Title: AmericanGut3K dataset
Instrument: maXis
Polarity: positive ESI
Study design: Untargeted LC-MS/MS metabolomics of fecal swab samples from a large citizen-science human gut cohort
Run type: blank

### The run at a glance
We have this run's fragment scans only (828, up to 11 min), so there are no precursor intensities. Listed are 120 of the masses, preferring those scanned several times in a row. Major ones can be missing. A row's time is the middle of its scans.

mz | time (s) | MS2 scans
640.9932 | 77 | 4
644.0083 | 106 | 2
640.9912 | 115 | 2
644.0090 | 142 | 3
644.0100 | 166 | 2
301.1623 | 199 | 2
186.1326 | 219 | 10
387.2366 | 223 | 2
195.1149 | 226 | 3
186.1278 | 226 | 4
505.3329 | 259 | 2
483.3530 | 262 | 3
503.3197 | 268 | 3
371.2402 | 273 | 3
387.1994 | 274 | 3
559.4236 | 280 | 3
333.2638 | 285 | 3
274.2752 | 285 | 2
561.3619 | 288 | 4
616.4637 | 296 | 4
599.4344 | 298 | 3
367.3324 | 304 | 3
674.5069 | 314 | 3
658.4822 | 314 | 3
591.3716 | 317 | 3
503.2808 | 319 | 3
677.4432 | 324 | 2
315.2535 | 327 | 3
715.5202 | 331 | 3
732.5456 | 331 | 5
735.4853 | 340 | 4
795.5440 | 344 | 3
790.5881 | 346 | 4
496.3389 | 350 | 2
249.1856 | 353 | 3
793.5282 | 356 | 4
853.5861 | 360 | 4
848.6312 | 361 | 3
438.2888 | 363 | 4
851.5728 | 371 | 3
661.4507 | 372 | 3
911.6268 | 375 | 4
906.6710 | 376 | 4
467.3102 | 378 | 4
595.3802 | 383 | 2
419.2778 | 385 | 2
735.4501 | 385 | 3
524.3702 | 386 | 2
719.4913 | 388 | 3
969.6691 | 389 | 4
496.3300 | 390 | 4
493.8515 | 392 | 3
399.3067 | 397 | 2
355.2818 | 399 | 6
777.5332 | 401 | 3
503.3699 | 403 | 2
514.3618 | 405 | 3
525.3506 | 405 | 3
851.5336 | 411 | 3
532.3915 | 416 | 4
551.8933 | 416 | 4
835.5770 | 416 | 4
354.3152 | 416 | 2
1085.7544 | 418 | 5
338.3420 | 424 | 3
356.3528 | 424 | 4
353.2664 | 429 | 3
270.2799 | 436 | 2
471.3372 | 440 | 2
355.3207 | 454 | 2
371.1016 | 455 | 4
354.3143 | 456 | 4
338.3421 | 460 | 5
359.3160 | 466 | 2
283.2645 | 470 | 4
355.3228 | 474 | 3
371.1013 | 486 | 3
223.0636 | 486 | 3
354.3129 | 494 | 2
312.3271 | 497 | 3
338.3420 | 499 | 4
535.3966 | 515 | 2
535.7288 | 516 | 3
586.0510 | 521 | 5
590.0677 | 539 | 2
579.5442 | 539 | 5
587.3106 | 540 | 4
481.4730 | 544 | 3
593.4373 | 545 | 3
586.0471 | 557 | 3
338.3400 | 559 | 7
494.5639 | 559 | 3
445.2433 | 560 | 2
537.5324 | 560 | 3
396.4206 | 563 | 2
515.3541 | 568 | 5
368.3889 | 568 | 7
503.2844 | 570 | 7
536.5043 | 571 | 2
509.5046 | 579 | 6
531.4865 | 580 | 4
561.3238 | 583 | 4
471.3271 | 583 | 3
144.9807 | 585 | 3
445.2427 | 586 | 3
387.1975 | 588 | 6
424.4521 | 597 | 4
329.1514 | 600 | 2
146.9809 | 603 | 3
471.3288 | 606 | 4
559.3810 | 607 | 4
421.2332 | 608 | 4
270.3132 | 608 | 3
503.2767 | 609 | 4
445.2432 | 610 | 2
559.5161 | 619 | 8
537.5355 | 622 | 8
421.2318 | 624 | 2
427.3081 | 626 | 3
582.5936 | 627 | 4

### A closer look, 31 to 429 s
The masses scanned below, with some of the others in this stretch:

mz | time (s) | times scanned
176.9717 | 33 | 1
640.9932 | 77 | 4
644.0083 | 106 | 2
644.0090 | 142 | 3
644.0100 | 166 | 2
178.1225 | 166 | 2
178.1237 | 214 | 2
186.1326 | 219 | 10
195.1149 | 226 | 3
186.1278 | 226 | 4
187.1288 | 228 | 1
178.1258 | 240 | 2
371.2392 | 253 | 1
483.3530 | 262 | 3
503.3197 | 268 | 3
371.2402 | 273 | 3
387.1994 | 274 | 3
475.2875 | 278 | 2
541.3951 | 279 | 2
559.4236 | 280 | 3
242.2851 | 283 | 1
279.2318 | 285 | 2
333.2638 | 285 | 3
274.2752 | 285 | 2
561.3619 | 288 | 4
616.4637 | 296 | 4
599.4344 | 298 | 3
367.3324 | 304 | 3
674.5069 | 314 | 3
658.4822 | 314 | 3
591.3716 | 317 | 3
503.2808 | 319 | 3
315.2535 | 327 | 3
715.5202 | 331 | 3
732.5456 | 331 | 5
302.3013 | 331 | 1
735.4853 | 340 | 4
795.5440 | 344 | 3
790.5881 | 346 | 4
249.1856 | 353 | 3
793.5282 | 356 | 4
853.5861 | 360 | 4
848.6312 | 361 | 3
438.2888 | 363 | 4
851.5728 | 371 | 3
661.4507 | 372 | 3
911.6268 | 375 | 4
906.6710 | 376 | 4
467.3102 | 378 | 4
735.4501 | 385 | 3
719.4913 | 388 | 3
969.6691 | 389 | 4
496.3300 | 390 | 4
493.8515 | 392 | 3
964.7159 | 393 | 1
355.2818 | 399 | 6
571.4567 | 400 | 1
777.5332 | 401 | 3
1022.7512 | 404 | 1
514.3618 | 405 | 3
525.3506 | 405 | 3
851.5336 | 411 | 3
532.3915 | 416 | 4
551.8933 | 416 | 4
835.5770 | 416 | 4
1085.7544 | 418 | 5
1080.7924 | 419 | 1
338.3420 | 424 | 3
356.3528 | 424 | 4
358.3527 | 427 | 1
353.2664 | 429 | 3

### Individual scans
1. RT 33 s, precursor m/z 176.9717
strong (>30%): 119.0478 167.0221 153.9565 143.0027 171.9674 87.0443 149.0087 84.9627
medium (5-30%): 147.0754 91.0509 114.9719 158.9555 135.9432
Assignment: Ion formula probably CH7O6P2+. Much of the strong signal is not assigned to this ion.

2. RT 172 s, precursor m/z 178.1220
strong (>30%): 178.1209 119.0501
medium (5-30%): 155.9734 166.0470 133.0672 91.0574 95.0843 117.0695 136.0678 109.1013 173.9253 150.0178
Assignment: Ion formula C11H16NO+; adduct and structure open. This scan alone may not settle the call.

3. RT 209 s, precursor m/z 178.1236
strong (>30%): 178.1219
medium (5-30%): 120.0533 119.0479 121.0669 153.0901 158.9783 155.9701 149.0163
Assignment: Ion formula probably C11H16NO+. This scan alone may not settle the call.

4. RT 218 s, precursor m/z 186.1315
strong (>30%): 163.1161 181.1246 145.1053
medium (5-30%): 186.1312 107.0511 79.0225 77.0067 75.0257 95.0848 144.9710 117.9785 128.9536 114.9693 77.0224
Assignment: Low-mass fragments fit 95.0848 C7H11+. No confident formula. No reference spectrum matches.

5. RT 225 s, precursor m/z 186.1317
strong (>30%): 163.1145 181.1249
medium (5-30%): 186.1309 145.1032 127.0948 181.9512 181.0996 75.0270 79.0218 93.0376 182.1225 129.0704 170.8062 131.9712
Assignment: No confident formula. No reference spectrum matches.

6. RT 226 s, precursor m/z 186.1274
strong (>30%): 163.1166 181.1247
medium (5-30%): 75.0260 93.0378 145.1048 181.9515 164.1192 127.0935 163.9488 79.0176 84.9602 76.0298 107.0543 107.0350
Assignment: No confident formula. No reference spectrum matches.

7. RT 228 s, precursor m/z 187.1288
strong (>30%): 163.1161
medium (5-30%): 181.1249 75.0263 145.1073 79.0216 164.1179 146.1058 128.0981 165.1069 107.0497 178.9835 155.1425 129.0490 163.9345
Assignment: Low-mass fragments fit 145.1073 C5H13N4O+. No confident formula. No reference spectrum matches.

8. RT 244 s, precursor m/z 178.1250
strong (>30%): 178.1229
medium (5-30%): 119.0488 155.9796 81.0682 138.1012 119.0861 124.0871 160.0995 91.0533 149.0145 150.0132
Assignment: Low-mass fragments fit 119.0861 C9H11+. No confident formula. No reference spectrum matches.

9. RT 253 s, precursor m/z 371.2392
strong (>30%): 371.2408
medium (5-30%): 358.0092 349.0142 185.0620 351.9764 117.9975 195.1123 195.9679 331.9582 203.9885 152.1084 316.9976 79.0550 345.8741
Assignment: Low-mass fragments fit 79.0550 C6H7+. No confident formula. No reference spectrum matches.

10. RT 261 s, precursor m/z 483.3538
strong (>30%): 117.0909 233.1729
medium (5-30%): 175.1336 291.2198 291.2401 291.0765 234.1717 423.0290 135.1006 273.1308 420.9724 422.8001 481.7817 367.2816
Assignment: [M+H]+ of C24H50O9, probably PPG (8), CC(O)COC(C)COC(C)COC(C)COC(C)COC(C)COC(C)COC(C)CO. Confidence 0.83. Likely class: Organooxygen compounds.
Peak assignments:
117.0909: C6H13O2+
135.1006: C6H15O3+
175.1336: C9H19O3+
233.1729: C12H25O4+
367.2816: C22H39O4+
Chance of each structure for C24H50O9 [M+H]+:
PPG (8), CC(O)COC(C)COC(C)COC(C)COC(C)COC(C)COC(C)COC(C)CO 0.83
CC(O)COC(C)COC(C)COC(C)COCC(C)OCC(C)OCC(C)OCC(C)O 0.03
something else 0.14

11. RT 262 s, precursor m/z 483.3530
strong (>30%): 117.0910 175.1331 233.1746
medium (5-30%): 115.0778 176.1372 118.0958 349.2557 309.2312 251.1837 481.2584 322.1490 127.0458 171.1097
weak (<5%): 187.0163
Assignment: [M+H]+ of C24H50O9, probably PPG (8), CC(O)COC(C)COC(C)COC(C)COC(C)COC(C)COC(C)COC(C)CO. Confidence 0.83. Likely class: Organooxygen compounds.
Peak assignments:
117.0910: C6H13O2+
175.1331: C9H19O3+
233.1746: C12H25O4+
251.1837: C12H27O5+
349.2557: C18H37O6+
Chance of each structure for C24H50O9 [M+H]+:
PPG (8), CC(O)COC(C)COC(C)COC(C)COC(C)COC(C)COC(C)COC(C)CO 0.83
CC(O)COC(C)COC(C)COC(C)COCC(C)OCC(C)OCC(C)OCC(C)O 0.04
something else 0.13

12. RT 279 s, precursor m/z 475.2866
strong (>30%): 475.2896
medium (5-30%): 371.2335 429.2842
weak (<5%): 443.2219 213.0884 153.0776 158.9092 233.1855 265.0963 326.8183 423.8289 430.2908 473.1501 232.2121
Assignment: Ion formula probably C28H43O4S+. This scan alone may not settle the call.

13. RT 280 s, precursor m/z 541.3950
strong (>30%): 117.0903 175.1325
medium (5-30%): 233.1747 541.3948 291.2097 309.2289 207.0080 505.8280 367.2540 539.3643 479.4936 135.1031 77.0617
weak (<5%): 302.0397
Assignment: [M+H]+ of C27H56O10, probably PPG (9), CC(O)COC(C)COC(C)COC(C)COC(C)COC(C)COC(C)COC(C)COC(C)CO. This scan alone may not settle the call. Confidence 0.78.
Peak assignments:
117.0903: C6H13O2+
175.1325: C9H19O3+
233.1747: C12H25O4+
291.2097: C22H27+
541.3948: precursor
Chance of each structure for C27H56O10 [M+H]+:
PPG (9), CC(O)COC(C)COC(C)COC(C)COC(C)COC(C)COC(C)COC(C)COC(C)CO 0.78
something else 0.22

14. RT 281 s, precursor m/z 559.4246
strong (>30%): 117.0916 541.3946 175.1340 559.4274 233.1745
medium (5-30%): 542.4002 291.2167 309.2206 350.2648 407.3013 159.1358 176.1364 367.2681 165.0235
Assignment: Low-mass fragments fit 117.0916 C6H13O2+. No confident formula. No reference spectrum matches.

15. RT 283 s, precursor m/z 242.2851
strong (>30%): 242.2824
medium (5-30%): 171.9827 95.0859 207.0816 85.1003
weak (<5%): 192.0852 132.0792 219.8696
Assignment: Ion formula probably C16H36N+.

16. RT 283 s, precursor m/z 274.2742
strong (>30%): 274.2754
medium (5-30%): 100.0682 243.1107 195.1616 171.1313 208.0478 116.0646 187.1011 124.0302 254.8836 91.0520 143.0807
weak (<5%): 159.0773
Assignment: Ion formula probably C16H36NO2+. This scan alone may not settle the call.

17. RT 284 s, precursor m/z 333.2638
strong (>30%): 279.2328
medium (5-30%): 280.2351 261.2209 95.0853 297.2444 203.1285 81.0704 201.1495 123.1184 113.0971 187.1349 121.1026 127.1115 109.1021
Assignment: Ion C18H37O5+, likely [M+H]+ of C18H36O5; structure open. This scan alone may not settle the call. Confidence 0.76.
Peak assignments:
81.0704: C6H9+
95.0853: C7H11+
127.1115: C8H15O+
203.1285: C10H19O4+
261.2209: C18H29O+
279.2328: C18H31O2+ (loss of 3 H2O)

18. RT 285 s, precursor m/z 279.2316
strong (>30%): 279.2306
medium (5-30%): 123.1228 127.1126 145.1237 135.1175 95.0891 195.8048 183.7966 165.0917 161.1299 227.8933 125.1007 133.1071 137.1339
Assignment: Ion formula C18H31O2+; adduct and structure open. This scan alone may not settle the call.

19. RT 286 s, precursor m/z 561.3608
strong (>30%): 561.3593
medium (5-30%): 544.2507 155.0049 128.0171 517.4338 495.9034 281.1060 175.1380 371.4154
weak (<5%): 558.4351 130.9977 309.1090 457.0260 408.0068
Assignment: Ion formula probably C27H54NaO10+. Another ion of the same compound would help confirm this.

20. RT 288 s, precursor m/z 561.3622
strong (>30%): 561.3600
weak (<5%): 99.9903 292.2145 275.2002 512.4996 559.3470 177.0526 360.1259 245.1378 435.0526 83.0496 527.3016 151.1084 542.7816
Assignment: Ion formula probably C27H54NaO10+. Another ion of the same compound would help confirm this.

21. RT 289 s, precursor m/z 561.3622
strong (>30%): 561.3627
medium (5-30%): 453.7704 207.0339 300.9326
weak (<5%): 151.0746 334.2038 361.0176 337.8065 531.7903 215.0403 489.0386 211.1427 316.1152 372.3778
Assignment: Ion formula probably C27H54NaO10+. Another ion of the same compound would help confirm this.

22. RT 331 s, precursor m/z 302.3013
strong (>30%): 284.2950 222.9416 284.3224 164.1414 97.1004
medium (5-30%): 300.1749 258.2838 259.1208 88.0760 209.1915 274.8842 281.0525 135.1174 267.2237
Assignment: Low-mass fragments fit 97.1004 C7H13+, 88.0760 C4H10NO+. No confident formula. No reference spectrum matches.

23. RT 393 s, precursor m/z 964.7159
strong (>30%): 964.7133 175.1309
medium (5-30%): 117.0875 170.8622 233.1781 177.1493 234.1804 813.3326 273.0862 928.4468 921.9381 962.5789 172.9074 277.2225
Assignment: Ion formula C48H102NO17+; adduct and structure open. This scan alone may not settle the call.

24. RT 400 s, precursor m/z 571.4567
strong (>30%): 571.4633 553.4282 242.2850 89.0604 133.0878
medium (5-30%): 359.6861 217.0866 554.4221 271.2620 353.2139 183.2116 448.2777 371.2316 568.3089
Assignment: Low-mass fragments fit 89.0604 C4H9O2+. No confident formula. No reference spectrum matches.

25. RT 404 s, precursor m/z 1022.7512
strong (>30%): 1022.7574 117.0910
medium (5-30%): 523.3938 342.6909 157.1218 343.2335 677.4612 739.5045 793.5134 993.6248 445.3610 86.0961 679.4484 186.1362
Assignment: Ion formula probably C51H108NO18+. This scan alone may not settle the call.

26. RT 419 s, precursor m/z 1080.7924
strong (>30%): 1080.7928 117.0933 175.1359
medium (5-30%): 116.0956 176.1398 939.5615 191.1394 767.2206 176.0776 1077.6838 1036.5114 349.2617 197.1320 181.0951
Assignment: Ion formula probably C54H114NO19+. This scan alone may not settle the call.

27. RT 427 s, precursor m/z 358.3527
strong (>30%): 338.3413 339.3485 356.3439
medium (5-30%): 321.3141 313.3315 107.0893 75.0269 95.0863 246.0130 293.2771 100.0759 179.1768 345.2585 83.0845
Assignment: Precursor loses CH3NO to 313.3315. Low-mass fragments fit 100.0759 C5H10NO+, 95.0863 C7H11+, 83.0845 C6H11+. No confident formula. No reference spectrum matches.

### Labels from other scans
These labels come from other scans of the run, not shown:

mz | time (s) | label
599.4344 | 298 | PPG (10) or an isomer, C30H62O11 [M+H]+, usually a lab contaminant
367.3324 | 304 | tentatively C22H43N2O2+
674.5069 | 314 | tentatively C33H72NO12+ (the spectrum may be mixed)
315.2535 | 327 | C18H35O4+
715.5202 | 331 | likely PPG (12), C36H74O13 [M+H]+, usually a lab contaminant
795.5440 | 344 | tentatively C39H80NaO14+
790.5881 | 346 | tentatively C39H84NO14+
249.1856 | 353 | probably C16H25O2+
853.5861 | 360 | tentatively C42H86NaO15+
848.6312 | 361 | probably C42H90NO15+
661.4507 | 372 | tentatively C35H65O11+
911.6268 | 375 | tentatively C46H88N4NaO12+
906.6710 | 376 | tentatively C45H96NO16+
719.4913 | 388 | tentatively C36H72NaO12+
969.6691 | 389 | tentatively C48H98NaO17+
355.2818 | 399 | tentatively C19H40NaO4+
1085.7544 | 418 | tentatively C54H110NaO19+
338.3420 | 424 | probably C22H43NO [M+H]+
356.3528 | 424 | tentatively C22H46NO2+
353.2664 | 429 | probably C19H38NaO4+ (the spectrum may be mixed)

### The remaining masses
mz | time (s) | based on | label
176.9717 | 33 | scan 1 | tentatively CH7O6P2+ (the spectrum may be mixed)
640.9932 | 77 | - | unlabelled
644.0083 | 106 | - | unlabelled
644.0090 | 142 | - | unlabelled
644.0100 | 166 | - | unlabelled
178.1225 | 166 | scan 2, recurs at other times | probably C11H16NO+ (perhaps background, or a peak's tail)
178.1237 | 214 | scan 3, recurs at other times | tentatively C11H16NO+ (perhaps background, or a peak's tail)
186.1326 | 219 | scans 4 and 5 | unlabelled
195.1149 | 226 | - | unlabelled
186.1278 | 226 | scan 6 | unlabelled
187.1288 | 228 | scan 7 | unlabelled
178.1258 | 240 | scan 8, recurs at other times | unlabelled (perhaps background, or a peak's tail)
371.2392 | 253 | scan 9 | unlabelled
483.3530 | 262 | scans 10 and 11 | likely PPG (8), C24H50O9 [M+H]+, usually a lab contaminant
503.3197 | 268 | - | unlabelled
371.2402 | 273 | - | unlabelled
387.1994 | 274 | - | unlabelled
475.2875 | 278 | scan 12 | tentatively C28H43O4S+
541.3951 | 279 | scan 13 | likely PPG (9), C27H56O10 [M+H]+, usually a lab contaminant
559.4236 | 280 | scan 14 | unlabelled
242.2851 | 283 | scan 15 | tentatively C16H36N+
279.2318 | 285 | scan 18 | probably C18H31O2+
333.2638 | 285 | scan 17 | probably C18H36O5 [M+H]+
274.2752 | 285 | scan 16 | tentatively C16H36NO2+
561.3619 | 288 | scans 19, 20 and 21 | tentatively C27H54NaO10+
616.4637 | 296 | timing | probably [M+NH4]+ of the molecule that gives 599.4344 (PPG (10) or an isomer), usually a lab contaminant
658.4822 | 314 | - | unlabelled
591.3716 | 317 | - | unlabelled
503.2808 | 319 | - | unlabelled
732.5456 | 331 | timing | probably [M+NH4]+ of the molecule that gives 715.5202 (likely PPG (12)), usually a lab contaminant
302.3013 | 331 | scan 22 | unlabelled
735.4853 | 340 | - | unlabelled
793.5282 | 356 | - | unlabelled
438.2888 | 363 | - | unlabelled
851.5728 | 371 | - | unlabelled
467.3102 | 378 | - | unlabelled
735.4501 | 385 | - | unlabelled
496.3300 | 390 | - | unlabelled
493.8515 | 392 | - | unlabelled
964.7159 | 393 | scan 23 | probably C48H102NO17+
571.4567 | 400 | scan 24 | unlabelled
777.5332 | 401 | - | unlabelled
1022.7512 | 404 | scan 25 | tentatively C51H108NO18+
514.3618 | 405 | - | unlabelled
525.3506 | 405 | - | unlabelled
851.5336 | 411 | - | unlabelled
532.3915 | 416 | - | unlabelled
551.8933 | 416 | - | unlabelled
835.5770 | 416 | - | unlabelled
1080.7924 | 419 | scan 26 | tentatively C54H114NO19+
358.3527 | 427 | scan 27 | unlabelled

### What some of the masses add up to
- At 298 s, 2 masses probably come from one molecule, PPG (10) or an isomer (C30H62O11), usually a lab contaminant: 599.4344 [M+H]+ and 616.4637 [M+NH4]+.
- At 331 s, 2 masses probably come from one molecule, likely PPG (12) (C36H74O13), usually a lab contaminant: 715.5202 [M+H]+ and 732.5456 [M+NH4]+.